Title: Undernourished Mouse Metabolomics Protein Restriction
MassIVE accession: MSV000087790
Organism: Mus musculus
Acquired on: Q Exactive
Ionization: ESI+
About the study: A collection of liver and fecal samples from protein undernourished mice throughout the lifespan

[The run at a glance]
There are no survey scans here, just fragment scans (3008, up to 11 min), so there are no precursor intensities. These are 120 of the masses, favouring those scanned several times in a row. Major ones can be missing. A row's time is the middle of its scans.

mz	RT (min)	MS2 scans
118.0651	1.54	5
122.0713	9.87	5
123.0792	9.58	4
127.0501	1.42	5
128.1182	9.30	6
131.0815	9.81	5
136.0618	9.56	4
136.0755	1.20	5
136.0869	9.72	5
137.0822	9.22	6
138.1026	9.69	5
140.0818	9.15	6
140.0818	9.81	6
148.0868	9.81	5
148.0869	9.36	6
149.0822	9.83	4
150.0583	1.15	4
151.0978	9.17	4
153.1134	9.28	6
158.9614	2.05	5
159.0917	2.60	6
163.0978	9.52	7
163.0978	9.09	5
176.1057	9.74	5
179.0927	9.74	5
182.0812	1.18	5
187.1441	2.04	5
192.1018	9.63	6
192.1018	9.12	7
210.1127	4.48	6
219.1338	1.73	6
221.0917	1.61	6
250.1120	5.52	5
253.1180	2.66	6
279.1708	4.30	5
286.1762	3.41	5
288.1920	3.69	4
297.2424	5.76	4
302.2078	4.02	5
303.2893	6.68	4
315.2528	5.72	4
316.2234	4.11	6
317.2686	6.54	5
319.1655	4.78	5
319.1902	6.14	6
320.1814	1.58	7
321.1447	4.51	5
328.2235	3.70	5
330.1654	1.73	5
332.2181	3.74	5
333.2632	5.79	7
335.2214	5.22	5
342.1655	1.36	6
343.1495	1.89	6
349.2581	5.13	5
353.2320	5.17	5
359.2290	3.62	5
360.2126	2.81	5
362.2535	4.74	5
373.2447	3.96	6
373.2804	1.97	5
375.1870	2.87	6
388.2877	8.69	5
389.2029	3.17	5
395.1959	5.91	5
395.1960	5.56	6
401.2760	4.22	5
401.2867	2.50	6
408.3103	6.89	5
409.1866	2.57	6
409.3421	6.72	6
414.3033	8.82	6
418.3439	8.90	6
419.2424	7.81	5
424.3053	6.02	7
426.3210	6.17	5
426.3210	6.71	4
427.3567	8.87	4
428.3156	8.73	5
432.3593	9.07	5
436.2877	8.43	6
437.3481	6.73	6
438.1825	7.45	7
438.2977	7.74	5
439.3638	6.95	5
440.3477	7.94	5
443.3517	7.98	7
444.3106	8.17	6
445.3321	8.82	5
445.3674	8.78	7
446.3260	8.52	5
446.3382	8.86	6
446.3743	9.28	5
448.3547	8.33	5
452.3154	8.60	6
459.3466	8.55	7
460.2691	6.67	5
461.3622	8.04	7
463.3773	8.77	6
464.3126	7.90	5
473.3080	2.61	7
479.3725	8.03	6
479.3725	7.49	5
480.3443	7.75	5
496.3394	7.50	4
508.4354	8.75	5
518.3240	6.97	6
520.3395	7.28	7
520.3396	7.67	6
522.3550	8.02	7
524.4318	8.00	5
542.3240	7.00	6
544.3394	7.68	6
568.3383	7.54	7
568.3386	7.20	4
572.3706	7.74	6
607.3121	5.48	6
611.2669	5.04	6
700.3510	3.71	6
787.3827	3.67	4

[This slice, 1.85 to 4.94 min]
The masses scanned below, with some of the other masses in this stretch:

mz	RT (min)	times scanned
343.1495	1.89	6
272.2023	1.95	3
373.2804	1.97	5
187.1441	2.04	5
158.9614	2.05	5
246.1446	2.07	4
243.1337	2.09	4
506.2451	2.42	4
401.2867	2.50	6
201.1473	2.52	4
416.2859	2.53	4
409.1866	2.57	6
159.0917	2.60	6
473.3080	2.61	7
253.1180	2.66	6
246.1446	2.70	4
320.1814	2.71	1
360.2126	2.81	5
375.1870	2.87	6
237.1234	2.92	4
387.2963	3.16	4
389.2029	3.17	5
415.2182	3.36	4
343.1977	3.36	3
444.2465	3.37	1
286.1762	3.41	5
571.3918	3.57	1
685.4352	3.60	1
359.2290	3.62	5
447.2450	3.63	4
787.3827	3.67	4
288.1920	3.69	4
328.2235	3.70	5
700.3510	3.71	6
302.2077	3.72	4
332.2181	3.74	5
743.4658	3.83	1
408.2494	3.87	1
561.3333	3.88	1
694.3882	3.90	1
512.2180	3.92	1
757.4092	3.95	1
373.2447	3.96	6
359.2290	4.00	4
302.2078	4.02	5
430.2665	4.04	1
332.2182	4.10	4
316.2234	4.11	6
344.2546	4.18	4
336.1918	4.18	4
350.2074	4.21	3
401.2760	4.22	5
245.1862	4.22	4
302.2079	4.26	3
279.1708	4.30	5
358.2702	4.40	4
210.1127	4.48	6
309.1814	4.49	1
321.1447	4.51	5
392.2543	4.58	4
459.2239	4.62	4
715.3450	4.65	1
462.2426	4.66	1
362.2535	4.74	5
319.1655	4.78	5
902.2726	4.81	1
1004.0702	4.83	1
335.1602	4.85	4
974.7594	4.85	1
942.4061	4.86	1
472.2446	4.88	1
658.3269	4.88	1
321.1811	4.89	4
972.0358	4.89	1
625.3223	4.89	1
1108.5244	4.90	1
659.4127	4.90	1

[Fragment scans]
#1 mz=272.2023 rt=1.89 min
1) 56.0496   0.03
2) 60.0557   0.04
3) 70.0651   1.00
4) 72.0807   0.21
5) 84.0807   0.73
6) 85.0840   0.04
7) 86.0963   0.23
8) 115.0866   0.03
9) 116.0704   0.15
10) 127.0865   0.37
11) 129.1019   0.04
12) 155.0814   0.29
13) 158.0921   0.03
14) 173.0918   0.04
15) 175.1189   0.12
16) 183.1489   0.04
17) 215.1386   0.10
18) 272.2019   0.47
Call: Fragments with one fitting formula: 86.0963 C5H12N+, 84.0807 C5H10N+, 72.0807 C4H10N+, 70.0651 C4H8N+.

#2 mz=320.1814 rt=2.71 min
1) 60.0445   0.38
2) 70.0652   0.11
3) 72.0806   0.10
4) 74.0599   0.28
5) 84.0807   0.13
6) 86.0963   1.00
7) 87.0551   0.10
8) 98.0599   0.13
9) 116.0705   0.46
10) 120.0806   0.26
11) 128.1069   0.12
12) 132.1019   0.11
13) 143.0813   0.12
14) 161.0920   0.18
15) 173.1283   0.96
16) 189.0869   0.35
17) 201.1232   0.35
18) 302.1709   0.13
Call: Tentatively Ser-Thr-Ile, CCC(C)C(NC(=O)C(NC(=O)C(N)CO)C(C)O)C(=O)O or a related isomer (C13H25N3O6, [M+H]+).
Peak formulas, by exact mass: 60.0445: C2H6NO+; 70.0652: C4H8N+; 72.0806: C4H10N+; 74.0599: C3H8NO+; 84.0807: C5H10N+; 86.0963: C5H12N+; 87.0551: C3H7N2O+; 98.0599: C5H8NO+; 116.0705: C5H10NO2+; 120.0806: C8H10N+; 128.1069: C7H14NO+ (C6H12N2O5 lost); 132.1019: C6H14NO2+ (C7H12N2O4 lost); 143.0813: C6H11N2O2+ (C7H15NO4 lost); 161.0920: C6H13N2O3+ (C7H13NO3 lost); 173.1283: C8H17N2O2+ (C5H9NO4 lost); 189.0869: C7H13N2O4+ (C6H13NO2 lost); 201.1232: C9H17N2O3+ (C4H9NO3 lost); 302.1709: C13H24N3O5+ (H2O lost)
Ranked candidates for C13H25N3O6 [M+H]+: 25% Ser-Thr-Ile, CCC(C)C(NC(=O)C(NC(=O)C(N)CO)C(C)O)C(=O)O; 15% Ser-Ile-Thr, CCC(C)C(NC(=O)C(N)CO)C(=O)NC(C(=O)O)C(C)O; 3% Ser-Thr-Leu, CC(C)CC(NC(=O)C(NC(=O)C(N)CO)C(C)O)C(=O)O; 3% Ser-Leu-Thr, CC(C)CC(NC(=O)C(N)CO)C(=O)NC(C(=O)O)C(C)O; 54% other

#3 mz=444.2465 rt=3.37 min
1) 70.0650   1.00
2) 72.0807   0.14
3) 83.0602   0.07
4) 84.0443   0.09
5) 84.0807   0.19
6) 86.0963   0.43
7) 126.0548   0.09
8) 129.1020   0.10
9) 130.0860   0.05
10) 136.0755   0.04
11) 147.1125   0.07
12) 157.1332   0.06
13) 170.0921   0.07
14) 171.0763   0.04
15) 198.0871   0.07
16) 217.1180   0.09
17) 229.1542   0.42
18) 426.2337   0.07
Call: C19H34N5O7+; most likely C19H33N5O7 as [M+H]+. No structure assigned.
Peak formulas, by exact mass: 70.0650: C4H8N+; 72.0807: C4H10N+; 83.0602: C4H7N2+; 84.0443: C4H6NO+; 84.0807: C5H10N+; 86.0963: C5H12N+; 126.0548: C6H8NO2+; 129.1020: C6H13N2O+; 130.0860: C6H12NO2+; 136.0755: C8H10NO+; 147.1125: C6H15N2O2+; 157.1332: C8H17N2O+; 170.0921: C7H12N3O2+; 198.0871: C8H12N3O3+; 217.1180: C9H17N2O4+; 229.1542: C11H21N2O3+; 426.2337: C19H32N5O6+ (H2O lost)

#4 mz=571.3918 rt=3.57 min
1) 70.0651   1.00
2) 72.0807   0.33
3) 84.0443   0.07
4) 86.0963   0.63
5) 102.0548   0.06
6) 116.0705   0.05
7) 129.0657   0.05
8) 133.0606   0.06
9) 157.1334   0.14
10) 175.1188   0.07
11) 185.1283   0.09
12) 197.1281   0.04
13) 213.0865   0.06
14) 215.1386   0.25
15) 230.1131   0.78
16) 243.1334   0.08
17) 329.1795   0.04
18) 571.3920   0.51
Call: Fragments with one fitting formula: 157.1334 C8H17N2O+, 129.0657 C5H9N2O2+, 102.0548 C4H8NO2+, 86.0963 C5H12N+, 84.0443 C4H6NO+, 72.0807 C4H10N+, 70.0651 C4H8N+.

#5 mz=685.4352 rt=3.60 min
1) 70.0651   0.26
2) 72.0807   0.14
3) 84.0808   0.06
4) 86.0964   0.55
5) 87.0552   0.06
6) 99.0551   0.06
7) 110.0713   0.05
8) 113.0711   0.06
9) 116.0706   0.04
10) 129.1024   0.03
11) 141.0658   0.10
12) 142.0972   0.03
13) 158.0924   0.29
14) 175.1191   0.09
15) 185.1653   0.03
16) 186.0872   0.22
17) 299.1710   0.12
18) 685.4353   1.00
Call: Ion formula probably C30H57N10O8+.
Peak formulas, by exact mass: 70.0651: C4H8N+; 72.0807: C4H10N+; 84.0808: C5H10N+; 86.0964: C5H12N+; 87.0552: C3H7N2O+; 99.0551: C4H7N2O+; 110.0713: C5H8N3+; 113.0711: C5H9N2O+; 116.0706: C5H10NO2+; 129.1024: C6H13N2O+; 141.0658: C6H9N2O2+; 142.0972: C6H12N3O+; 158.0924: C6H12N3O2+; 175.1191: C6H15N4O2+; 185.1653: C10H21N2O+; 186.0872: C7H12N3O3+; 299.1710: C13H23N4O4+; 685.4353: C30H57N10O8+ (precursor)

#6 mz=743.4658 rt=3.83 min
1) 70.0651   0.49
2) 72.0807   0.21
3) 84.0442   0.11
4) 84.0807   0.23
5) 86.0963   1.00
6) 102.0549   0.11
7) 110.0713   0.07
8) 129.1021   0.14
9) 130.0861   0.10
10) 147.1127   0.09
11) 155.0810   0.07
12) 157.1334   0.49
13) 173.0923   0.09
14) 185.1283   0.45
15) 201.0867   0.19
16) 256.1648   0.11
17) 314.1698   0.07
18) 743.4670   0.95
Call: Ion formula probably C34H63N8O10+.
Peak formulas, by exact mass: 70.0651: C4H8N+; 72.0807: C4H10N+; 84.0442: C4H6NO+; 84.0807: C5H10N+; 86.0963: C5H12N+; 102.0549: C4H8NO2+; 110.0713: C5H8N3+; 129.1021: C6H13N2O+; 130.0861: C6H12NO2+; 147.1127: C6H15N2O2+; 155.0810: C7H11N2O2+; 157.1334: C8H17N2O+; 173.0923: C7H13N2O3+; 185.1283: C9H17N2O2+; 201.0867: C8H13N2O4+; 256.1648: C12H22N3O3+; 314.1698: C14H24N3O5+; 743.4670: C34H63N8O10+ (precursor)

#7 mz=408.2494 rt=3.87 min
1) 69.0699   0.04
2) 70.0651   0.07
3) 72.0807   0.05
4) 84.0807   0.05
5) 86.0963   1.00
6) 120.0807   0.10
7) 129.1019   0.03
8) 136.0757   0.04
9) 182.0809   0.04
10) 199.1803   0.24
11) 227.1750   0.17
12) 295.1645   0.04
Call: C21H34N3O5+; most likely C21H33N3O5 as [M+H]+. No structure assigned.
Peak formulas, by exact mass: 69.0699: C5H9+; 70.0651: C4H8N+; 72.0807: C4H10N+; 84.0807: C5H10N+; 86.0963: C5H12N+; 120.0807: C8H10N+; 199.1803: C11H23N2O+; 227.1750: C12H23N2O2+ (C9H11NO3 lost); 295.1645: C15H23N2O4+ (C6H11NO lost)
Ranked candidates for C21H33N3O5 [M+H]+: 16% Leu-Leu-Tyr, CC(C)CC(N)C(=O)NC(CC(C)C)C(=O)NC(Cc1ccc(O)cc1)C(=O)O; 9% Ile-Leu-Tyr, CCC(C)C(N)C(=O)NC(CC(C)C)C(=O)NC(Cc1ccc(O)cc1)C(=O)O; 6% Leu-Ile-Tyr, CCC(C)C(NC(=O)C(N)CC(C)C)C(=O)NC(Cc1ccc(O)cc1)C(=O)O; 4% Ile-Ile-Tyr, CCC(C)C(N)C(=O)NC(C(=O)NC(Cc1ccc(O)cc1)C(=O)O)C(C)CC; 65% other

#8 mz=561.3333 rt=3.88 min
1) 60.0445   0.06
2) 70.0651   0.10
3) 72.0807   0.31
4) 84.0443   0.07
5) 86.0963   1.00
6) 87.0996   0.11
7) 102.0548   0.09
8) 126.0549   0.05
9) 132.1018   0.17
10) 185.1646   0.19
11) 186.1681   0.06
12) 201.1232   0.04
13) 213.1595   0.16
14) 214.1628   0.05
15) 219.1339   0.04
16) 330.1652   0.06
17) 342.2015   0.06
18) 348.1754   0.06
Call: C25H46N5O9+; most likely C25H45N5O9 as [M+H]+. No structure assigned. What was isolated is the M+1 isotope of that ion.

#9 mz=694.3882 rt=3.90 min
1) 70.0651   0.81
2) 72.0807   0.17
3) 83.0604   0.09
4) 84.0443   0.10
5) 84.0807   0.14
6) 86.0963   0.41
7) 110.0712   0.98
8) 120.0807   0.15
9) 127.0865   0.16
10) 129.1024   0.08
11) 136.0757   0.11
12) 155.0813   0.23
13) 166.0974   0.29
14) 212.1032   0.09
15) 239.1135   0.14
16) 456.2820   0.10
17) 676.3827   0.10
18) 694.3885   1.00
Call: Fragments with one fitting formula: 166.0974 C8H12N3O+, 155.0813 C7H11N2O2+, 136.0757 C8H10NO+, 129.1024 C6H13N2O+, 127.0865 C6H11N2O+, 120.0807 C8H10N+, 110.0712 C5H8N3+, 86.0963 C5H12N+, 84.0807 C5H10N+, 84.0443 C4H6NO+, 83.0604 C4H7N2+, 72.0807 C4H10N+, 70.0651 C4H8N+.

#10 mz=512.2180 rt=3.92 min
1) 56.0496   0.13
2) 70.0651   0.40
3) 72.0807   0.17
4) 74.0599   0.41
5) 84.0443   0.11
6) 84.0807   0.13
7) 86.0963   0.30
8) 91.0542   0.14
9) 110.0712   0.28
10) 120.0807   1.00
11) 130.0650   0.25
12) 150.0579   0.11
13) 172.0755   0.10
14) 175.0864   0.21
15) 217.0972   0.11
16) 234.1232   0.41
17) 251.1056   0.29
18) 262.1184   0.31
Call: Ion formula probably C22H34N5O7S+.
Peak formulas, by exact mass: 56.0496: C3H6N+; 70.0651: C4H8N+; 72.0807: C4H10N+; 74.0599: C3H8NO+; 84.0443: C4H6NO+; 84.0807: C5H10N+; 86.0963: C5H12N+; 91.0542: C7H7+; 110.0712: C5H8N3+; 120.0807: C8H10N+; 130.0650: C9H8N+; 150.0579: C5H12NO2S+; 172.0755: C11H10NO+; 175.0864: C10H11N2O+; 217.0972: C12H13N2O2+; 234.1232: C12H16N3O2+; 262.1184: C13H16N3O3+
Ranked candidates for C22H33N5O7S [M+H]+: 10% CSCCC(NC(=O)C(Cc1ccccc1)NC(=O)CNC(=O)CN)C(=O)NC(C(=O)O)C(C)O; 4% CSCCC(NC(=O)C(NC(=O)C(CC(N)=O)NC(=O)C(N)Cc1ccccc1)C(C)O)C(=O)O (in silico); 3% CSCCC(NC(=O)C(NC(=O)C(Cc1ccccc1)NC(=O)C(N)CC(N)=O)C(C)O)C(=O)O (in silico); 83% other

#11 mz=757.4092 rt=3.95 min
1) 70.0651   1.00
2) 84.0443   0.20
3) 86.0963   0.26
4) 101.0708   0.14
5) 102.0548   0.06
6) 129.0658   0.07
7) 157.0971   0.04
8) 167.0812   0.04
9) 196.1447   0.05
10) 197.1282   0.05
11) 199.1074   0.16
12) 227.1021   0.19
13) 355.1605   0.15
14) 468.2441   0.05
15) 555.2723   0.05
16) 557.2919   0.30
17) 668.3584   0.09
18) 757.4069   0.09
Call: Fragments with one fitting formula: 129.0658 C5H9N2O2+, 102.0548 C4H8NO2+, 101.0708 C4H9N2O+, 86.0963 C5H12N+, 84.0443 C4H6NO+, 70.0651 C4H8N+.

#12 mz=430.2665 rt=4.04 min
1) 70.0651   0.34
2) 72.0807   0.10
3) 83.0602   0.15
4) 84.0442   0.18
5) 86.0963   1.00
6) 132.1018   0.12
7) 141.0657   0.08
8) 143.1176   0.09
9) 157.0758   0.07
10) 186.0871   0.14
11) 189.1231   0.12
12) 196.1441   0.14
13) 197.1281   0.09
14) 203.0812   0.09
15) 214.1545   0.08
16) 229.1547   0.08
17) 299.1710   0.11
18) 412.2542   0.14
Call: Ion formula probably C19H36N5O6+.
Peak formulas, by exact mass: 70.0651: C4H8N+; 72.0807: C4H10N+; 83.0602: C4H7N2+; 84.0442: C4H6NO+; 86.0963: C5H12N+; 132.1018: C6H14NO2+; 141.0657: C6H9N2O2+; 143.1176: C7H15N2O+; 157.0758: C10H9N2+; 186.0871: C7H12N3O3+; 189.1231: C8H17N2O3+; 196.1441: C10H18N3O+; 197.1281: C10H17N2O2+; 203.0812: C11H11N2O2+; 214.1545: C10H20N3O2+; 229.1547: C11H21N2O3+; 299.1710: C13H23N4O4+ (C6H13NO2 lost); 412.2542: C19H34N5O5+ (H2O lost)

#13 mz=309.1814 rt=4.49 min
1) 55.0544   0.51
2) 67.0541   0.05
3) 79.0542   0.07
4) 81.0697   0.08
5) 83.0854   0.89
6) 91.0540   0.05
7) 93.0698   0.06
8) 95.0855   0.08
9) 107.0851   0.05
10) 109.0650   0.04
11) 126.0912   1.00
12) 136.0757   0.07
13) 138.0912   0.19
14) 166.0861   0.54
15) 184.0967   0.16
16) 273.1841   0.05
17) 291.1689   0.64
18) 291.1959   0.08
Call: Ion formula probably C16H25N2O4+. This spectrum alone may not be enough to confirm it.
Peak formulas, by exact mass: 55.0544: C4H7+; 67.0541: C5H7+; 79.0542: C6H7+; 81.0697: C6H9+; 83.0854: C6H11+; 91.0540: C7H7+; 93.0698: C7H9+; 95.0855: C7H11+; 107.0851: C8H11+; 109.0650: C7H9O+; 126.0912: C7H12NO+ (C9H13NO3 lost); 136.0757: C8H10NO+ (C8H15NO3 lost); 138.0912: C8H12NO+ (C8H13NO3 lost); 166.0861: C9H12NO2+ (C7H13NO2 lost); 184.0967: C9H14NO3+ (C7H11NO lost); 291.1689: C16H23N2O3+ (H2O lost)

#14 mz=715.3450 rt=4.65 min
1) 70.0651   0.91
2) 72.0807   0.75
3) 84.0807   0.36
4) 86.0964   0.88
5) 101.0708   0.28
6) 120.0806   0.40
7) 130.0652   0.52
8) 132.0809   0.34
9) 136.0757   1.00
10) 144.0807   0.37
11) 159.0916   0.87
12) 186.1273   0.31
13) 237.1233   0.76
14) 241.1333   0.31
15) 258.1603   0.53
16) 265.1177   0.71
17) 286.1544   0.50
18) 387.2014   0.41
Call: Ion formula probably C38H47N6O8+.
Peak formulas, by exact mass: 70.0651: C4H8N+; 72.0807: C4H10N+; 84.0807: C5H10N+; 86.0964: C5H12N+; 101.0708: C4H9N2O+; 120.0806: C8H10N+; 130.0652: C9H8N+; 132.0809: C9H10N+; 136.0757: C8H10NO+; 144.0807: C10H10N+; 159.0916: C10H11N2+; 186.1273: C13H16N+; 237.1233: C12H17N2O3+; 241.1333: C15H17N2O+; 258.1603: C15H20N3O+; 265.1177: C13H17N2O4+; 286.1544: C16H20N3O2+

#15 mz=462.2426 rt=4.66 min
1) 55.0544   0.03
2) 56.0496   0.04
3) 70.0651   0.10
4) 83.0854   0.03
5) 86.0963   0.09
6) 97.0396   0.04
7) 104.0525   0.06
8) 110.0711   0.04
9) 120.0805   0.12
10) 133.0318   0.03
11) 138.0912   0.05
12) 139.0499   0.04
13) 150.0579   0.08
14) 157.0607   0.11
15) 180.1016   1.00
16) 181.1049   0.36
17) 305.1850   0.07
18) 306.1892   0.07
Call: Fragments with one fitting formula: 157.0607 C6H9N2O3+, 120.0805 C8H10N+, 86.0963 C5H12N+, 70.0651 C4H8N+. Ranked ion formulas (unconfirmed): C24H36N3O4S+ 0.10.

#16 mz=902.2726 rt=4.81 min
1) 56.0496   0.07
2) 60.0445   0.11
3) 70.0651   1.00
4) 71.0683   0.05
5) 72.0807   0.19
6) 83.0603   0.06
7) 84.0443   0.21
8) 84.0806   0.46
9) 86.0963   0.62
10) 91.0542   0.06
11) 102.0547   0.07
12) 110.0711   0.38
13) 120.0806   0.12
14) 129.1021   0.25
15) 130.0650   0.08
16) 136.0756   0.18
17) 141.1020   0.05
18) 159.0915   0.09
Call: Fragments with one fitting formula: 159.0915 C10H11N2+, 141.1020 C7H13N2O+, 136.0756 C8H10NO+, 130.0650 C9H8N+, 129.1021 C6H13N2O+, 120.0806 C8H10N+, 110.0711 C5H8N3+, 102.0547 C4H8NO2+, 91.0542 C7H7+, 86.0963 C5H12N+, 84.0806 C5H10N+, 84.0443 C4H6NO+, 83.0603 C4H7N2+, 72.0807 C4H10N+, 70.0651 C4H8N+, 60.0445 C2H6NO+, 56.0496 C3H6N+.

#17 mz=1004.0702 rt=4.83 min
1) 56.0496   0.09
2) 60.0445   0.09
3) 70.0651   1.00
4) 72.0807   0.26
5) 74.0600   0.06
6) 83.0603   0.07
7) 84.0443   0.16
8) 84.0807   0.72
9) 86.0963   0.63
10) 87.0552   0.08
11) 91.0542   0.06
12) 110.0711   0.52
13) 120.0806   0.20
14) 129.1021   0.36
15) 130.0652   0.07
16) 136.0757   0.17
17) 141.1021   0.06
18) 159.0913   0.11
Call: Fragments with one fitting formula: 159.0913 C10H11N2+, 141.1021 C7H13N2O+, 136.0757 C8H10NO+, 130.0652 C9H8N+, 129.1021 C6H13N2O+, 120.0806 C8H10N+, 110.0711 C5H8N3+, 91.0542 C7H7+, 87.0552 C3H7N2O+, 86.0963 C5H12N+, 84.0807 C5H10N+, 84.0443 C4H6NO+, 83.0603 C4H7N2+, 74.0600 C3H8NO+, 72.0807 C4H10N+, 70.0651 C4H8N+, 60.0445 C2H6NO+, 56.0496 C3H6N+.

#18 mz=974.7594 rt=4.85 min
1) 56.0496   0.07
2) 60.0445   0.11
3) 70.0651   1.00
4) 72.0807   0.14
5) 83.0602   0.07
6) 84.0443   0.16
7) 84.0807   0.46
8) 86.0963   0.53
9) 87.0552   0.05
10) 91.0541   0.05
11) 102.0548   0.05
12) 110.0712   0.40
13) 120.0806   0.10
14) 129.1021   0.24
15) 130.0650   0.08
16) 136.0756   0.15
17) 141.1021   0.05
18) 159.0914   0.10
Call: Fragments with one fitting formula: 159.0914 C10H11N2+, 141.1021 C7H13N2O+, 136.0756 C8H10NO+, 130.0650 C9H8N+, 129.1021 C6H13N2O+, 120.0806 C8H10N+, 110.0712 C5H8N3+, 102.0548 C4H8NO2+, 91.0541 C7H7+, 87.0552 C3H7N2O+, 86.0963 C5H12N+, 84.0807 C5H10N+, 84.0443 C4H6NO+, 83.0602 C4H7N2+, 72.0807 C4H10N+, 70.0651 C4H8N+, 60.0445 C2H6NO+, 56.0496 C3H6N+.

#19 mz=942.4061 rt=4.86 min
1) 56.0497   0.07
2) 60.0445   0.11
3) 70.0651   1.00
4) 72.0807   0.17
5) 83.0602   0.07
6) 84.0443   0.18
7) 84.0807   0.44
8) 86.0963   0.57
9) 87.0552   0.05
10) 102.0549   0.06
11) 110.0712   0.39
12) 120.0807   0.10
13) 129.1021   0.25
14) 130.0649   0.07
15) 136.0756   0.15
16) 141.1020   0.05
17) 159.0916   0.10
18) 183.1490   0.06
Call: Fragments with one fitting formula: 159.0916 C10H11N2+, 141.1020 C7H13N2O+, 136.0756 C8H10NO+, 130.0649 C9H8N+, 129.1021 C6H13N2O+, 120.0807 C8H10N+, 110.0712 C5H8N3+, 102.0549 C4H8NO2+, 86.0963 C5H12N+, 84.0807 C5H10N+, 84.0443 C4H6NO+, 83.0602 C4H7N2+, 72.0807 C4H10N+, 70.0651 C4H8N+, 60.0445 C2H6NO+, 56.0497 C3H6N+.

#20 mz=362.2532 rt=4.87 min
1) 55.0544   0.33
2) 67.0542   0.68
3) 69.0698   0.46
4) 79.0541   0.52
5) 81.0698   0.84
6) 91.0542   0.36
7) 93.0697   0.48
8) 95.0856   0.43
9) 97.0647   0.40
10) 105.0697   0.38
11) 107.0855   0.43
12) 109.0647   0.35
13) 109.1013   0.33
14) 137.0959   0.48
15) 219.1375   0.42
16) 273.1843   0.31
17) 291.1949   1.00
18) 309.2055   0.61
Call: C18H36NO6+; most likely C18H32O6 as [M+NH4]+. No structure assigned.
Peak formulas, by exact mass: 55.0544: C4H7+; 67.0542: C5H7+; 69.0698: C5H9+; 79.0541: C6H7+; 81.0698: C6H9+; 91.0542: C7H7+; 93.0697: C7H9+; 95.0856: C7H11+; 97.0647: C6H9O+; 105.0697: C8H9+; 107.0855: C8H11+; 109.0647: C7H9O+; 109.1013: C8H13+; 137.0959: C9H13O+; 273.1843: C18H25O2+; 291.1949: C18H27O3+; 309.2055: C18H29O4+ (2 H2O + NH3 lost)
Ranked candidates for C18H32O6 [M+NH4]+: 12% delta14-10-PhytoF, CCC(O)C=CC1OC(C(O)CCCCCCCC(=O)O)CC1O; 6% delta14-9-PhytoF, CCC(O)C=CC(O)C1CC(O)C(CCCCCCCC(=O)O)O1; 6% FA 18:2+4O, CCC(O)C1CC(O)C(C=CC(O)CCCCCCCC(=O)O)O1; 5% delta10-13-PhytoF, CCC1OC(C(O)C=CC(O)CCCCCCCC(=O)O)CC1O; 71% other

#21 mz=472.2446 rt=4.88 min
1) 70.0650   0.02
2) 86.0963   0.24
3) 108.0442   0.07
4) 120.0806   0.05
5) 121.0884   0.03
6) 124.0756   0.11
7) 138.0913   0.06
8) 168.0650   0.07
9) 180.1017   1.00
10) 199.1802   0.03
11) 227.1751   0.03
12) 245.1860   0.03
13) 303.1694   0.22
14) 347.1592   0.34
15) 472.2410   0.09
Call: Fragments with one fitting formula: 138.0913 C8H12NO+, 124.0756 C7H10NO+, 120.0806 C8H10N+, 108.0442 C6H6NO+, 86.0963 C5H12N+. Ranked ion formulas (unconfirmed): C25H34N3O6+ 0.11.

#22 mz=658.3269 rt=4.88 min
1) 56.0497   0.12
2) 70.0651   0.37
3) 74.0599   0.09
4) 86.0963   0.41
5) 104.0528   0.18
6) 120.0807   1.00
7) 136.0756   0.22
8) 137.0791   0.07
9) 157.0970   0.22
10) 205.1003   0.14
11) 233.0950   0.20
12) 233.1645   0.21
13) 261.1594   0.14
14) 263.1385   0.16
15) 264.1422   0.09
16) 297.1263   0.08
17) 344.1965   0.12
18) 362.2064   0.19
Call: C33H48N5O7S+; most likely C33H47N5O7S as [M+H]+. No structure assigned.
Peak formulas, by exact mass: 56.0497: C3H6N+; 70.0651: C4H8N+; 74.0599: C3H8NO+; 86.0963: C5H12N+; 104.0528: C4H10NS+; 120.0807: C8H10N+; 136.0756: C8H10NO+; 157.0970: C7H13N2O2+; 233.1645: C14H21N2O+; 261.1594: C15H21N2O2+; 263.1385: C14H19N2O3+; 264.1422: C15H22NOS+; 362.2064: C19H28N3O4+

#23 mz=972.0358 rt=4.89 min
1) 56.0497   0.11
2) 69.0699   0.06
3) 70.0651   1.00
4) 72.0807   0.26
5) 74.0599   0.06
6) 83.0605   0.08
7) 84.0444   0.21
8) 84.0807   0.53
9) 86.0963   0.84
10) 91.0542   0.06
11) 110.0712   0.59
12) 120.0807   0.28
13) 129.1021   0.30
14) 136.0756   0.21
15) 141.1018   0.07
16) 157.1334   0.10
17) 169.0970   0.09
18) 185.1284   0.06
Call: Fragments with one fitting formula: 169.0970 C8H13N2O2+, 157.1334 C8H17N2O+, 141.1018 C7H13N2O+, 136.0756 C8H10NO+, 129.1021 C6H13N2O+, 120.0807 C8H10N+, 110.0712 C5H8N3+, 91.0542 C7H7+, 86.0963 C5H12N+, 84.0807 C5H10N+, 84.0444 C4H6NO+, 83.0605 C4H7N2+, 74.0599 C3H8NO+, 72.0807 C4H10N+, 70.0651 C4H8N+, 69.0699 C5H9+, 56.0497 C3H6N+.

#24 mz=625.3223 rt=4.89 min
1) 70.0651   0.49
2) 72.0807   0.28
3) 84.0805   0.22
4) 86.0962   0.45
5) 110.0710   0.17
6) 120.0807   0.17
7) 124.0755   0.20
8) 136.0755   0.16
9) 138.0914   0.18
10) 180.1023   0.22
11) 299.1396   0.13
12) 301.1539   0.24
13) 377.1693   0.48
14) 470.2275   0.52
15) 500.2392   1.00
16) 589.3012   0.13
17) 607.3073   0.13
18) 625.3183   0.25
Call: C33H45N4O8+; most likely C33H44N4O8 as [M+H]+. No structure assigned.
Peak formulas, by exact mass: 70.0651: C4H8N+; 72.0807: C4H10N+; 84.0805: C5H10N+; 86.0962: C5H12N+; 110.0710: C5H8N3+; 120.0807: C8H10N+; 124.0755: C7H10NO+; 136.0755: C8H10NO+; 138.0914: C8H12NO+; 180.1023: C10H14NO2+; 299.1396: C17H19N2O3+; 301.1539: C17H21N2O3+; 377.1693: C19H25N2O6+; 470.2275: C25H32N3O6+ (C8H13NO2 lost); 500.2392: C26H34N3O7+ (C7H11NO lost); 589.3012: C33H41N4O6+ (2 H2O lost); 625.3183: C33H45N4O8+ (precursor)

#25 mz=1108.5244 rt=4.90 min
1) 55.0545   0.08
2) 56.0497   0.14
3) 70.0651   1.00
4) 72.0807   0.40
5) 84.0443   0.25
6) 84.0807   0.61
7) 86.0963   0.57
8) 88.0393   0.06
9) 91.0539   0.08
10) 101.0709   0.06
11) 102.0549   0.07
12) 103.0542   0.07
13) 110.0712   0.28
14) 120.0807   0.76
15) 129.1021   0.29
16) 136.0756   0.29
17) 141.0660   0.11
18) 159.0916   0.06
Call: Fragments with one fitting formula: 159.0916 C10H11N2+, 141.0660 C6H9N2O2+, 136.0756 C8H10NO+, 129.1021 C6H13N2O+, 120.0807 C8H10N+, 110.0712 C5H8N3+, 103.0542 C8H7+, 102.0549 C4H8NO2+, 101.0709 C4H9N2O+, 91.0539 C7H7+, 88.0393 C3H6NO2+, 86.0963 C5H12N+, 84.0807 C5H10N+, 84.0443 C4H6NO+, 72.0807 C4H10N+, 70.0651 C4H8N+, 56.0497 C3H6N+, 55.0545 C4H7+.

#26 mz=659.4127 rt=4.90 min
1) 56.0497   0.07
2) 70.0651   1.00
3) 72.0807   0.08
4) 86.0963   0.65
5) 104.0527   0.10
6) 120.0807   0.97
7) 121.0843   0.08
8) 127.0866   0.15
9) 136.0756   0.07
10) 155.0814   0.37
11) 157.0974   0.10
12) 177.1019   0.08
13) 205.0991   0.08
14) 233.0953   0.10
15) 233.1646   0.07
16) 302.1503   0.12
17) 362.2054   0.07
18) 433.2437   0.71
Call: Ion formula probably C34H55N6O7+.
Peak formulas, by exact mass: 56.0497: C3H6N+; 70.0651: C4H8N+; 72.0807: C4H10N+; 86.0963: C5H12N+; 120.0807: C8H10N+; 127.0866: C6H11N2O+; 136.0756: C8H10NO+; 155.0814: C7H11N2O2+; 157.0974: C7H13N2O2+; 177.1019: C10H13N2O+; 233.0953: C17H13O+; 233.1646: C14H21N2O+; 302.1503: C16H20N3O3+; 433.2437: C22H33N4O5+

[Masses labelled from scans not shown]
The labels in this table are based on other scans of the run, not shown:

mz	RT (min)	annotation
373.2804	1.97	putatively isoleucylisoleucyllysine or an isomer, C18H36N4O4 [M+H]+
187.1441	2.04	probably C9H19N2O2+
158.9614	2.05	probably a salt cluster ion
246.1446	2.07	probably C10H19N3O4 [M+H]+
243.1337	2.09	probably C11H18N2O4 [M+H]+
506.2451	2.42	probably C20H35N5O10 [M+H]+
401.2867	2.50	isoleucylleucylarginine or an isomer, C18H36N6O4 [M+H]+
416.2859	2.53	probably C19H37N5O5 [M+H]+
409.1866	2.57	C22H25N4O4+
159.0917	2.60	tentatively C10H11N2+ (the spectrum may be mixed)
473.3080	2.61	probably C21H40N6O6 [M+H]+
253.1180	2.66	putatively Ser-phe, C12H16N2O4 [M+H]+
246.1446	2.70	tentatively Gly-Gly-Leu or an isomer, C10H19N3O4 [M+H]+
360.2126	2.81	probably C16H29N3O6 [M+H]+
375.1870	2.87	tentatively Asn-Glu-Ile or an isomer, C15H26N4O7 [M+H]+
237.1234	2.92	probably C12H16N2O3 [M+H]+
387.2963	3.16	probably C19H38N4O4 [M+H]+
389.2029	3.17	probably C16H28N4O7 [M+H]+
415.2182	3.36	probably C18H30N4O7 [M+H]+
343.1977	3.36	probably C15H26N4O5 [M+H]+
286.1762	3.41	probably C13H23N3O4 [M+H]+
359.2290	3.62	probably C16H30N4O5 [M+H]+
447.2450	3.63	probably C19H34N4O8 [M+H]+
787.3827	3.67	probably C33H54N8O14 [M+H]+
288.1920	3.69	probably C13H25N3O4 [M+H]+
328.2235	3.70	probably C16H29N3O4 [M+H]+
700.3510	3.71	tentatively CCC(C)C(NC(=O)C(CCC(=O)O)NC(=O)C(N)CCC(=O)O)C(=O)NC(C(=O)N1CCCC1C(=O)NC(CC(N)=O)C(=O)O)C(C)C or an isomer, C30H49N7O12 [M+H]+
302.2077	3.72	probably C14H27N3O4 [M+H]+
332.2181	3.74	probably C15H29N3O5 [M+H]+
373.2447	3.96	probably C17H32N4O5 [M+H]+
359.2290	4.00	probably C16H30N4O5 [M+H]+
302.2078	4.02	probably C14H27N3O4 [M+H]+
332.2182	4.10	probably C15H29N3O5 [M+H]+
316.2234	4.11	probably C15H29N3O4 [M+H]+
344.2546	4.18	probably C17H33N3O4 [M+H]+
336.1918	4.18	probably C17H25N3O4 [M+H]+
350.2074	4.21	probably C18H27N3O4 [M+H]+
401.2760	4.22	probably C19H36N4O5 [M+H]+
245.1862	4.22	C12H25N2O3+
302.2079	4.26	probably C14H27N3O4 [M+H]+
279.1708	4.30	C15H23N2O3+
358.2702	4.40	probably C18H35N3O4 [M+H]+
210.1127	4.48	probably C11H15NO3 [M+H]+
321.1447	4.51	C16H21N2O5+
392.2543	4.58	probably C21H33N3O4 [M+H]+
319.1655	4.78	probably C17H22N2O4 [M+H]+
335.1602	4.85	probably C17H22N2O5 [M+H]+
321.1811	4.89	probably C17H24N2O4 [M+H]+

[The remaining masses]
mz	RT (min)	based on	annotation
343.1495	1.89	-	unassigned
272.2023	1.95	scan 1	unassigned
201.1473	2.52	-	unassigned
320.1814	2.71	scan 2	tentatively Ser-Thr-Ile or an isomer, C13H25N3O6 [M+H]+
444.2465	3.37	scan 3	probably C19H33N5O7 [M+H]+
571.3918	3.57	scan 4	unassigned
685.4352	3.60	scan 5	tentatively C30H57N10O8+
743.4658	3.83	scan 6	tentatively C34H63N8O10+
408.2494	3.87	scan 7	probably C21H33N3O5 [M+H]+
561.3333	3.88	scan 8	perhaps an isotope peak of C25H46N5O9+
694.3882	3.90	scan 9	unassigned
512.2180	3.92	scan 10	tentatively C22H34N5O7S+
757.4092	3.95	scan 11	unassigned
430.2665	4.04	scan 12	tentatively C19H36N5O6+
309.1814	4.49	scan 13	tentatively C16H25N2O4+
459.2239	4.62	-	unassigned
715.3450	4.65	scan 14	tentatively C38H47N6O8+
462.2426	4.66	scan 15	unassigned
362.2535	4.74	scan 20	probably C18H32O6 [M+NH4]+
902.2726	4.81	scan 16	unassigned
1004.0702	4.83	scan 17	unassigned
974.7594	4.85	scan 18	unassigned
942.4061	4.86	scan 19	unassigned
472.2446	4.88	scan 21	unassigned
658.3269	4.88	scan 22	probably C33H47N5O7S [M+H]+
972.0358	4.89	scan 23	unassigned
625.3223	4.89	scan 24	probably C33H44N4O8 [M+H]+
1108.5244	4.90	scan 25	unassigned
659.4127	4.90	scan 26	tentatively C34H55N6O7+